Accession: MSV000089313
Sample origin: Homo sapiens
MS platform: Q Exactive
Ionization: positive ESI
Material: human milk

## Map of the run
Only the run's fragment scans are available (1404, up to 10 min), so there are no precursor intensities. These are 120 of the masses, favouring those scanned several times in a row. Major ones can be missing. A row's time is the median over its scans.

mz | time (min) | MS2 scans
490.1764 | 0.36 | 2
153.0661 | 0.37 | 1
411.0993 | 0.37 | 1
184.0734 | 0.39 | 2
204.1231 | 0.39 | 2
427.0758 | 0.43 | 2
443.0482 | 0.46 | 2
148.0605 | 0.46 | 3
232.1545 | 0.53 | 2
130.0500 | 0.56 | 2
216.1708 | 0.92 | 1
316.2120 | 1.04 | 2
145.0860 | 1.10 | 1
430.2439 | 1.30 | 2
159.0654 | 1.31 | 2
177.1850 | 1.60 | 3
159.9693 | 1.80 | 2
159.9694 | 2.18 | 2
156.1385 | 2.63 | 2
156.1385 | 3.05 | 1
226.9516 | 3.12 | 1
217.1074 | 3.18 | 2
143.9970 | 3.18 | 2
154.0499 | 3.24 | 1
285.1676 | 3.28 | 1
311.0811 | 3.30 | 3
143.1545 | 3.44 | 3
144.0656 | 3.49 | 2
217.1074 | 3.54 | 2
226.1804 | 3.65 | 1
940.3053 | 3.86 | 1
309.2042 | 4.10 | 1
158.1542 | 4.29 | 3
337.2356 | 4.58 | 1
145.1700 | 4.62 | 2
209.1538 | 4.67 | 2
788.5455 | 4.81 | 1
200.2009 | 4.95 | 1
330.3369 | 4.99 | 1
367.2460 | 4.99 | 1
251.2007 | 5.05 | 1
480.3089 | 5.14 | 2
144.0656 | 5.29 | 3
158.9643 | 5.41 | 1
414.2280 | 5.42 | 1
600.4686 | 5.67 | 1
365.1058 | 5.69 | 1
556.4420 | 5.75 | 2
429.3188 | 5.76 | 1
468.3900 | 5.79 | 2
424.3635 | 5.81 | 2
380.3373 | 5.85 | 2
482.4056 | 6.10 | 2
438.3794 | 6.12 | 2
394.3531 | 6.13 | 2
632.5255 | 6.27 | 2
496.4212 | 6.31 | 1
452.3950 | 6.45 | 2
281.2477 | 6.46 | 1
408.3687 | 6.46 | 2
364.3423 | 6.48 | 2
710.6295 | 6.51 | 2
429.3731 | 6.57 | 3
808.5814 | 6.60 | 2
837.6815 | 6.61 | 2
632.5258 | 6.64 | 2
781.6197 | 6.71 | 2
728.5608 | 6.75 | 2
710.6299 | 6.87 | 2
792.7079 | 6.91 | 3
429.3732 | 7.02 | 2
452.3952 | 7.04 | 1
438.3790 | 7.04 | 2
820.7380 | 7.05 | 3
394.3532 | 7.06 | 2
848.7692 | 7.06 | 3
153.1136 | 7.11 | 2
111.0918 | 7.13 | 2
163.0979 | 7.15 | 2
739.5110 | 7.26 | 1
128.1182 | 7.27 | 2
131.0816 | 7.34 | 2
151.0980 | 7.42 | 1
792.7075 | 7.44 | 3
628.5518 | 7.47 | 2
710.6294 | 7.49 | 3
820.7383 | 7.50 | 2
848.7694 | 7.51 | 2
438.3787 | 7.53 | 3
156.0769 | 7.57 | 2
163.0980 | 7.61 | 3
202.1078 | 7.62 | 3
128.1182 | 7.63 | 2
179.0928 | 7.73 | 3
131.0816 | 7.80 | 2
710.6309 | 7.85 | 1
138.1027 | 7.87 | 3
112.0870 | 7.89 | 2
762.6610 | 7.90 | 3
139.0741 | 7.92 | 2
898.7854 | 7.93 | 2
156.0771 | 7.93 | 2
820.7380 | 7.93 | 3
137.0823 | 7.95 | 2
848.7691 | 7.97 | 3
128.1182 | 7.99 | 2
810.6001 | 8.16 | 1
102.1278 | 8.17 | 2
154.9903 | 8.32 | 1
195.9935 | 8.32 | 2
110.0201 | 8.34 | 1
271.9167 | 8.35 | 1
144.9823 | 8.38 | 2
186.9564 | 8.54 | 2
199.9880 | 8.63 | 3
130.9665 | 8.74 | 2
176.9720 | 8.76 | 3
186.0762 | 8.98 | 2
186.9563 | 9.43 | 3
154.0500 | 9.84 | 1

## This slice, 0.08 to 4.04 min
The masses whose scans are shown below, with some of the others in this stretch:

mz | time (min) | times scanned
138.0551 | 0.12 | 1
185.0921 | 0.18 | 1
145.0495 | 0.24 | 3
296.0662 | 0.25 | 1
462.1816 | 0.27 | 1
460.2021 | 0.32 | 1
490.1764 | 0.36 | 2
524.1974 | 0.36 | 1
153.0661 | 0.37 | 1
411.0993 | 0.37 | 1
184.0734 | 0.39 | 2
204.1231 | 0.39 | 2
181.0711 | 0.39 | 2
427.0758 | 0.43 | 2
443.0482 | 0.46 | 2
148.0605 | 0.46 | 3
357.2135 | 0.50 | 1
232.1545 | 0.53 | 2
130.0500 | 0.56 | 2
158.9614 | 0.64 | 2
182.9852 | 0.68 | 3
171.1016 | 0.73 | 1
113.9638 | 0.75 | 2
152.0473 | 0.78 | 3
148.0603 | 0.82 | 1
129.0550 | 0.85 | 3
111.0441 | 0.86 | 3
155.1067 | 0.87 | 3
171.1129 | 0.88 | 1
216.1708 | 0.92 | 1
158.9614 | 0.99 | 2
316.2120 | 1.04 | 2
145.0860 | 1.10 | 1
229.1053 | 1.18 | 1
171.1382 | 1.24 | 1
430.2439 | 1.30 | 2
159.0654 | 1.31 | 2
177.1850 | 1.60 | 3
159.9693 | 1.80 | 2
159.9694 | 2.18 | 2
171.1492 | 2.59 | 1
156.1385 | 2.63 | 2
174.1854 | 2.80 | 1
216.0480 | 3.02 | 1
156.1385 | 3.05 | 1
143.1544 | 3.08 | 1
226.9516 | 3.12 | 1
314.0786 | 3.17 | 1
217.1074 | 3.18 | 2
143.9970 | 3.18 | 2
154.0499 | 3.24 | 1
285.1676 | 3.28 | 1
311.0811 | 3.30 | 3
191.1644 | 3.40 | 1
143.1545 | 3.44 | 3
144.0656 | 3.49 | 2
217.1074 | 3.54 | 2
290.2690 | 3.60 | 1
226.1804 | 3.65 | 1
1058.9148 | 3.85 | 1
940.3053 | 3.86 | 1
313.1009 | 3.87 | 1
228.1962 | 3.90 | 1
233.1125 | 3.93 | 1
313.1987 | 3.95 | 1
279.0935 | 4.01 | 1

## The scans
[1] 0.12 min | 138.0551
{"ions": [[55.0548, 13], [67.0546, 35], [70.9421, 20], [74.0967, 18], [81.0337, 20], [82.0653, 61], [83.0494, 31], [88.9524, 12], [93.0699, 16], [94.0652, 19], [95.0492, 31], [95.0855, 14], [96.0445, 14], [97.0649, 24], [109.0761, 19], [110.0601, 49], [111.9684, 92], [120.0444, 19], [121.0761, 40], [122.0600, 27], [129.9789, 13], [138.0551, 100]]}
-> Composition C7H8NO2+; not identified further.

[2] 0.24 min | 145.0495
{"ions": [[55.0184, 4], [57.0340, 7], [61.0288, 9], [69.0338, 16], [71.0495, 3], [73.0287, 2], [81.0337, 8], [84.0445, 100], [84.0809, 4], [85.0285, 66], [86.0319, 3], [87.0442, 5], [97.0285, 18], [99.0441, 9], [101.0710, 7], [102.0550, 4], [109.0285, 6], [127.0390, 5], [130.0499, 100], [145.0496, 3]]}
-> Composition C6H9O4+; not identified further. Possibly formed in the source. Some main peaks are unassigned, so the spectrum may be mixed.

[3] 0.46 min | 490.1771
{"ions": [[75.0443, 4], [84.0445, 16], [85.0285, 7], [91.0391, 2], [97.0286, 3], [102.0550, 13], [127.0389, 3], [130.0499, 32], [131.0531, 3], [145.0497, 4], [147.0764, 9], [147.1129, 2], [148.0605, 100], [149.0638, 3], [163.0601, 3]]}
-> Probably not a sample metabolite as such: magnesium adduct ion, MgC17H30N4O11+.

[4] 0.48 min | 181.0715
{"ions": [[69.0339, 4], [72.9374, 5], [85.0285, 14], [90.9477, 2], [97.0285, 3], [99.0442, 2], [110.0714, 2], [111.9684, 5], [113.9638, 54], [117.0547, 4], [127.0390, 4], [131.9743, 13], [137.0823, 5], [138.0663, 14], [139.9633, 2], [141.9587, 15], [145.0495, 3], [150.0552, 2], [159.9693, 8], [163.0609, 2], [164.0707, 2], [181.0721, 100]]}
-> Tentative composition C7H9N4O2+.

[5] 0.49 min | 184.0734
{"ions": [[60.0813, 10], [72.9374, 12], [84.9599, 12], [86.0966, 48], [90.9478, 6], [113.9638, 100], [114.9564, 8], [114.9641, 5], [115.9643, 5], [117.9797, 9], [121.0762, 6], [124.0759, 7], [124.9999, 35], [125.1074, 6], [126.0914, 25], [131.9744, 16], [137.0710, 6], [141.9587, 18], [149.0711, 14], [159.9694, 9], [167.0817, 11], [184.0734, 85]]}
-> Composition C5H15NO4P+; not identified further. Some main peaks are unassigned, so the spectrum may be mixed.

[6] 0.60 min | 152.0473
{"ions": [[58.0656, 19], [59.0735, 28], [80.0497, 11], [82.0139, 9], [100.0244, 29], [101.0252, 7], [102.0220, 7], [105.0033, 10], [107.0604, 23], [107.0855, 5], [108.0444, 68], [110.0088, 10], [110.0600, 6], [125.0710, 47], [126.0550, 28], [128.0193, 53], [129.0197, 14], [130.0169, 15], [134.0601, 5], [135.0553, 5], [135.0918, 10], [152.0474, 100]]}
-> Tentative composition C6H11KNO+. Another ion of the same compound would help confirm this. Some main peaks are unassigned, so the spectrum may be mixed.

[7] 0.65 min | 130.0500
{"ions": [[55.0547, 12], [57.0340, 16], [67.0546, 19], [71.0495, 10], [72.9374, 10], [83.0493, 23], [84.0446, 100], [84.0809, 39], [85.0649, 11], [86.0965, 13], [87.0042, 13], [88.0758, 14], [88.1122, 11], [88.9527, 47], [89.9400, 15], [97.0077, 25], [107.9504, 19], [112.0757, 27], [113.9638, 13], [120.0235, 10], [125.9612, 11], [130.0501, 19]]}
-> Composition C5H8NO3+; not identified further.

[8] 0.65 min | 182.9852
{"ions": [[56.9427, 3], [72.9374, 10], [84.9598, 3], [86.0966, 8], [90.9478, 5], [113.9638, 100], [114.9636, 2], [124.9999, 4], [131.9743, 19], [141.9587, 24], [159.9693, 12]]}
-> Reads as inorganic or metal-containing ion.

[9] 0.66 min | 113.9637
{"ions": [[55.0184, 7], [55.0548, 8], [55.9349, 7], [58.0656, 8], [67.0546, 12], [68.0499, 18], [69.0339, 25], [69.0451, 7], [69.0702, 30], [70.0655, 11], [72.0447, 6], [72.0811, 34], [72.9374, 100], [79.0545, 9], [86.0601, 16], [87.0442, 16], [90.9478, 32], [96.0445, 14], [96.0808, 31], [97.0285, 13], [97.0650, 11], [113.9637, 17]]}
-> Probably not a sample metabolite as such: iron adduct ion, FeC2H4NO+. This scan alone may not settle the call.

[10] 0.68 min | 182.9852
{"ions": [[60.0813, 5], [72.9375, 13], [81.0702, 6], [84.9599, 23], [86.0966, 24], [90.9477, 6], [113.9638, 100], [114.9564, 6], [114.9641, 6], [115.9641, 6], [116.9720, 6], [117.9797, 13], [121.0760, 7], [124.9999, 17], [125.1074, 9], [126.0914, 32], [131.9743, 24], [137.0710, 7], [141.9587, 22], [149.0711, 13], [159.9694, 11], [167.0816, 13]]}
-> Probably not a sample metabolite as such: iron adduct ion, FeC5H7N2O2+. This scan alone may not settle the call.

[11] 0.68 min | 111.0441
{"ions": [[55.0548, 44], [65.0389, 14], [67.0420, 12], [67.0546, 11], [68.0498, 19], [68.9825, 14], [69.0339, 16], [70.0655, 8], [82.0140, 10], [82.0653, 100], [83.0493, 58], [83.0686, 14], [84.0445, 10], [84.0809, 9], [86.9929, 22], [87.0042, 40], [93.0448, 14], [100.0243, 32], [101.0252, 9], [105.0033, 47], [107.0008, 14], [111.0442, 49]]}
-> Likely formula C6H6O2 ([M+H]+, ion C6H7O2+).

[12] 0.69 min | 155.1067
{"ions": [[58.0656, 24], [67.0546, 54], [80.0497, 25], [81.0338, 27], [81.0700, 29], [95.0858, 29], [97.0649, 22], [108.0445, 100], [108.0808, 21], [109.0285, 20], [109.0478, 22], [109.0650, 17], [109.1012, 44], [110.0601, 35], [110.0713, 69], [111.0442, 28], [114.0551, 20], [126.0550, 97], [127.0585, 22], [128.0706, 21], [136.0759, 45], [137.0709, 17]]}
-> Likely formula C9H14O2 ([M+H]+, ion C9H15O2+). Some main peaks are unassigned, so the spectrum may be mixed.

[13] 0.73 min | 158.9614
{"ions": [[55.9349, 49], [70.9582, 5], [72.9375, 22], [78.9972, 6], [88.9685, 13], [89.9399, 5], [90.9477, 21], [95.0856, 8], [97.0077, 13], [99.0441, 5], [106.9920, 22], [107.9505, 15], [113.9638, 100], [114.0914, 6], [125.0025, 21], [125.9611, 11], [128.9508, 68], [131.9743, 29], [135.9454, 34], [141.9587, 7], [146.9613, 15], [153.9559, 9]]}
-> Reads as salt cluster ion.

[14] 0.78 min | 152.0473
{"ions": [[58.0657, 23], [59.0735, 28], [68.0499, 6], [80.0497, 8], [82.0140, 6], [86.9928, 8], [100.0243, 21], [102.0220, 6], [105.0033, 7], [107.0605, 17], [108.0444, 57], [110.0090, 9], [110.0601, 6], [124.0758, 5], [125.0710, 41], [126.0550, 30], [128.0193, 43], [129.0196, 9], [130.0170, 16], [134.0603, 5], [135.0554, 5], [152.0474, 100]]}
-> Composition C6H11KNO+; not identified further. Another ion of the same compound would help confirm this. Some main peaks are unassigned, so the spectrum may be mixed.

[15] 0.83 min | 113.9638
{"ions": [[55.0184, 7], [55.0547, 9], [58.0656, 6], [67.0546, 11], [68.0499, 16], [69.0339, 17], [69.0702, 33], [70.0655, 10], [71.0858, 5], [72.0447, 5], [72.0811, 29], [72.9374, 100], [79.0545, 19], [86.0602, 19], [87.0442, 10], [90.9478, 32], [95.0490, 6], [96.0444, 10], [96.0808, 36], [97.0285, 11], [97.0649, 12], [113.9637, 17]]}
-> Probably not a sample metabolite as such: iron adduct ion, FeC2H4NO+.

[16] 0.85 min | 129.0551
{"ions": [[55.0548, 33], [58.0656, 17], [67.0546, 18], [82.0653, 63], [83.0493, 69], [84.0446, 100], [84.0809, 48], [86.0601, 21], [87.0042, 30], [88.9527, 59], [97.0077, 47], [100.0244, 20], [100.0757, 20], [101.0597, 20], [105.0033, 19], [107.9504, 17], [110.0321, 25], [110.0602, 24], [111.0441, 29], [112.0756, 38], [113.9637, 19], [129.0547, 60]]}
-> Neutral losses: H2O to 111.0441, CO to 101.0597, CH2O2 to 83.0493, C2H2O3 to 55.0548. Low-mass fragments fit 111.0441 C6H7O2+, 101.0597 C5H9O2+, 84.0446 C4H6NO+, 83.0493 C5H7O+, 67.0546 C5H7+.

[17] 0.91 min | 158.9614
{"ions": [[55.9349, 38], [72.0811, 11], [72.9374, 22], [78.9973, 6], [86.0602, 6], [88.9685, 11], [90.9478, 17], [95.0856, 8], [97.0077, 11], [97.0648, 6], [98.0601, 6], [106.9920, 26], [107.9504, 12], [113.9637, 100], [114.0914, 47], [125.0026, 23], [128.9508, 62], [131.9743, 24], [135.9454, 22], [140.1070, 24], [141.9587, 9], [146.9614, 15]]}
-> Reads as salt cluster ion.

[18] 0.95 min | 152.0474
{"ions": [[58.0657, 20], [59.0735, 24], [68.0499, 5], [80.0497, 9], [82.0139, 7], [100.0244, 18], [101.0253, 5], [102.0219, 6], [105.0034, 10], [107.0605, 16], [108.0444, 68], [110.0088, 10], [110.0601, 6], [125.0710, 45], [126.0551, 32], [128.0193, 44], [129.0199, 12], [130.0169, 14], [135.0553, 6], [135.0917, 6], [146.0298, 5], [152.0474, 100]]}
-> Low-mass fragments fit 108.0444 C6H6NO+, 80.0497 C5H6N+, 68.0499 C4H6N+, 58.0657 C3H8N+.

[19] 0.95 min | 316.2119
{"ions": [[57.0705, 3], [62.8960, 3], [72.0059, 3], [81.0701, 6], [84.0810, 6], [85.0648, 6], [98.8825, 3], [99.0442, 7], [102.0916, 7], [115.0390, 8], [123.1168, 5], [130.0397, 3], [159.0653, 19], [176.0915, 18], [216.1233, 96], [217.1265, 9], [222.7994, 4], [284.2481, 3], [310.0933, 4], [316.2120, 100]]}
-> Tentatively COC(=O)CCC(=O)OCCN1C(C)(C)CC(O)CC1(C)C (C16H29NO5, [M+H]+).
Candidates for C16H29NO5 [M+H]+, with the chance of each: COC(=O)CCC(=O)OCCN1C(C)(C)CC(O)CC1(C)C (0.64); C=C(CC(=O)OC)OOCCN1C(C)(C)CC(O)CC1(C)C (0.06); COC(=O)CCC(=O)OCCN1C(C)(C)CCC(O)C1(C)C (0.03); not listed (0.27)
Peak assignments: 316.2120 precursor; 216.1233 C10H18NO4+ loss of C6H12O; 176.0915 C7H14NO4+ loss of C9H16O; 159.0653 C7H11O4+ loss of C9H19NO; 123.1168 C9H15+ loss of C7H15NO5; 115.0390 C5H7O3+; 102.0916 C5H12NO+; 99.0442 C5H7O2+; 85.0648 C5H9O+; 84.0810 C5H10N+; 81.0701 C6H9+

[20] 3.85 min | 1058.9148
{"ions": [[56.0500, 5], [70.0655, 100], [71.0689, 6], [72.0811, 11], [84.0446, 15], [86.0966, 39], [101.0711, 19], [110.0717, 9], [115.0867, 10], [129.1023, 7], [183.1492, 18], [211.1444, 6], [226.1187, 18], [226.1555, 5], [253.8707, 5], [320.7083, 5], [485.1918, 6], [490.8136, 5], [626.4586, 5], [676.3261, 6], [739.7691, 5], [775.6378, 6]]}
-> Low-mass fragments fit 129.1023 C6H13N2O+, 115.0867 C5H11N2O+, 110.0717 C5H8N3+, 101.0711 C4H9N2O+, 86.0966 C5H12N+, 84.0446 C4H6NO+, 72.0811 C4H10N+, 70.0655 C4H8N+, 56.0500 C3H6N+.

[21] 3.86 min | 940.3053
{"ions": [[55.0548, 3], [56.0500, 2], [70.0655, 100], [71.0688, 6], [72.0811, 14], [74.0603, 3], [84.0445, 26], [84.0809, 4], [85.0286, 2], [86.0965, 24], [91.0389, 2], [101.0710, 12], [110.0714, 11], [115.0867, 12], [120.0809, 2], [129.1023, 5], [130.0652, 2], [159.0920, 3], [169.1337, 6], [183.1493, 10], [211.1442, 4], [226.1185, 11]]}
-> Low-mass fragments fit 169.1337 C9H17N2O+, 115.0867 C5H11N2O+, 110.0714 C5H8N3+, 101.0710 C4H9N2O+, 86.0965 C5H12N+, 84.0445 C4H6NO+, 72.0811 C4H10N+, 70.0655 C4H8N+.

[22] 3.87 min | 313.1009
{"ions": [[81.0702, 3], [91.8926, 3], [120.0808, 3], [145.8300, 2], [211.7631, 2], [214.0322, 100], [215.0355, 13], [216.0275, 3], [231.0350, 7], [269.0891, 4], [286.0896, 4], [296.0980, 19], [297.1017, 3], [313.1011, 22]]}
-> Tentative composition C17H17N2O2S+.
Peak assignments: 313.1011 precursor; 296.0980 C17H16N2OS+•; 214.0322 C12H8NOS+ loss of C5H9NO

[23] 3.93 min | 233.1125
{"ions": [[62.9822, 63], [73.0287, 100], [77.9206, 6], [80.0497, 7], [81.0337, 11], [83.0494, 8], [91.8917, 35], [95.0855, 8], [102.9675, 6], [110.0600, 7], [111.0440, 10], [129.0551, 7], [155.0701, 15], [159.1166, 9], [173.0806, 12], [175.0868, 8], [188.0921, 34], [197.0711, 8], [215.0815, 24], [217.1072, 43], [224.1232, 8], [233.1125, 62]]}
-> Neutral losses: CH3NO to 188.0921. Low-mass fragments fit 155.0701 C8H11O3+, 129.0551 C6H9O3+, 111.0440 C6H7O2+, 110.0600 C6H8NO+, 95.0855 C7H11+, 83.0494 C5H7O+, 81.0337 C5H5O+, 80.0497 C5H6N+, 73.0287 C3H5O2+.

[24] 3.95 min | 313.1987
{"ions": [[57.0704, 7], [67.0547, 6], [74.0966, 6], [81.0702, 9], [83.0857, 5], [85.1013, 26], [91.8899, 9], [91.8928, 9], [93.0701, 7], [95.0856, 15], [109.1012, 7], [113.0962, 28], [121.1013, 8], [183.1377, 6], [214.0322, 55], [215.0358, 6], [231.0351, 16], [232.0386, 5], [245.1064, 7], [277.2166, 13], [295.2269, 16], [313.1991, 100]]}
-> Low-mass fragments fit 121.1013 C9H13+, 113.0962 C7H13O+, 109.1012 C8H13+, 95.0856 C7H11+, 93.0701 C7H9+, 85.1013 C6H13+, 83.0857 C6H11+, 81.0702 C6H9+, 74.0966 C4H12N+, 67.0547 C5H7+, 57.0704 C4H9+.

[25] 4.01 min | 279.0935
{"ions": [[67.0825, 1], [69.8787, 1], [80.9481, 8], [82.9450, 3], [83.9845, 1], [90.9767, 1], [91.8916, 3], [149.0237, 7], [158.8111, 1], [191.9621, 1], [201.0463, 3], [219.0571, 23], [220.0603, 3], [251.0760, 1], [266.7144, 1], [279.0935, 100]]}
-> Tentative composition C18H16OP+.

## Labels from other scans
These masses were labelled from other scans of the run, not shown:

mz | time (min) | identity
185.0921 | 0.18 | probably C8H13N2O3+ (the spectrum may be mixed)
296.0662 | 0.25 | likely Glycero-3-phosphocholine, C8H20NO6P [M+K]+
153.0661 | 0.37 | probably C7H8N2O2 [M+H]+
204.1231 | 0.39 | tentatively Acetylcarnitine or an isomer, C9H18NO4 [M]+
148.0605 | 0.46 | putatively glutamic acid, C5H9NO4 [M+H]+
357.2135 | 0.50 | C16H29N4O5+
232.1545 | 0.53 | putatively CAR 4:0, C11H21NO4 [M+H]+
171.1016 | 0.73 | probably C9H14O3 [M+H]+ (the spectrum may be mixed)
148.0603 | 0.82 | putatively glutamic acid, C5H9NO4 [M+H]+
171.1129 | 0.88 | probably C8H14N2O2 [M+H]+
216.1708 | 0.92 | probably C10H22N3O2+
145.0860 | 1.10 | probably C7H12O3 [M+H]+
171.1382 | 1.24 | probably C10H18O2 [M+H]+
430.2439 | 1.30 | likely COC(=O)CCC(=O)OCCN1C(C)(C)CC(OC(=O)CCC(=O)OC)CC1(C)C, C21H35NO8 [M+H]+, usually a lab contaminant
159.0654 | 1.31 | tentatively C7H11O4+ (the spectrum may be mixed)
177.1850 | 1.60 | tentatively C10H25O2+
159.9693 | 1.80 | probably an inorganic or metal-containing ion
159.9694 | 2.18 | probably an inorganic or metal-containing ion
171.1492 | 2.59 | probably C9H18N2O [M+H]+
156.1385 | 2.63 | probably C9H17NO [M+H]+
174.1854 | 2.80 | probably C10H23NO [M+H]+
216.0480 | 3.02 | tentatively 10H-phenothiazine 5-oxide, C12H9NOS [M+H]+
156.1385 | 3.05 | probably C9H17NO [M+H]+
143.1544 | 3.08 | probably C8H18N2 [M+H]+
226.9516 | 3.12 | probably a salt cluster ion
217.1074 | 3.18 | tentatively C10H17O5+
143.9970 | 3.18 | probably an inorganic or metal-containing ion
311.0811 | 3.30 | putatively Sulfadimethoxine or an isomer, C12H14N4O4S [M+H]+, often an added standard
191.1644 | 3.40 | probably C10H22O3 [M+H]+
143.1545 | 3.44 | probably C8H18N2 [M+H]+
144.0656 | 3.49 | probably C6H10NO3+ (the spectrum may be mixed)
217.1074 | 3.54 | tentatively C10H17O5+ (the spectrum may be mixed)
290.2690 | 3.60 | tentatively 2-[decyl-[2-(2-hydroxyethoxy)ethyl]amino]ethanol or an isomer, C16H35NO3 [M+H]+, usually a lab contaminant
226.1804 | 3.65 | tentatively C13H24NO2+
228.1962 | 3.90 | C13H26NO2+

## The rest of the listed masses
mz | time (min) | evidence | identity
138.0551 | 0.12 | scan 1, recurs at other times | probably C7H8NO2+ (perhaps background, or a peak's tail)
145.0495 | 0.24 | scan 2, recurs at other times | probably C6H9O4+ (the spectrum may be mixed) (perhaps background, or a peak's tail)
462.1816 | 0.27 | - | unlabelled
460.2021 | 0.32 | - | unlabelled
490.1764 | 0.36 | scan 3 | probably a magnesium adduct ion
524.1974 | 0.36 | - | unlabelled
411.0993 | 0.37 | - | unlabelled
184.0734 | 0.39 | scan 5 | probably C5H15NO4P+ (the spectrum may be mixed)
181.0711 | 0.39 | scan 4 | tentatively C7H9N4O2+
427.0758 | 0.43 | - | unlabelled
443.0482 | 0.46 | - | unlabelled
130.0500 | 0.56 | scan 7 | probably C5H8NO3+
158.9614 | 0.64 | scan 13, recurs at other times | probably a salt cluster ion (perhaps background, or a peak's tail)
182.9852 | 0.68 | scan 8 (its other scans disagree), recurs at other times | probably an inorganic or metal-containing ion (perhaps background, or a peak's tail)
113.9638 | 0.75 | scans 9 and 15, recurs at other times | probably an iron adduct ion (perhaps background, or a peak's tail)
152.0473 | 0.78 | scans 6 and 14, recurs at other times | tentatively C6H11KNO+ (the spectrum may be mixed) (perhaps background, or a peak's tail)
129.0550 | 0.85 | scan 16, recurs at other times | unlabelled (perhaps background, or a peak's tail)
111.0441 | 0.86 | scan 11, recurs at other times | probably C6H6O2 [M+H]+ (perhaps background, or a peak's tail)
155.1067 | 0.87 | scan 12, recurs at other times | probably C9H14O2 [M+H]+ (the spectrum may be mixed) (perhaps background, or a peak's tail)
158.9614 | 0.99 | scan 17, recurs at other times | probably a salt cluster ion (perhaps background, or a peak's tail)
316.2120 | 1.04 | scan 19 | tentatively COC(=O)CCC(=O)OCCN1C(C)(C)CC(O)CC1(C)C, C16H29NO5 [M+H]+, usually a lab contaminant
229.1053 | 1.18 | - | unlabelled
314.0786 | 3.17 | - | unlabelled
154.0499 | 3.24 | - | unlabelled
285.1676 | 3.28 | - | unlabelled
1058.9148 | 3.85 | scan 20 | unlabelled
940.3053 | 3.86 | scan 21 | unlabelled
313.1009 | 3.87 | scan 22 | tentatively C17H17N2O2S+
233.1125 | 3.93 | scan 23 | unlabelled
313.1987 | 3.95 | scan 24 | unlabelled
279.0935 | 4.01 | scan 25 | tentatively C18H16OP+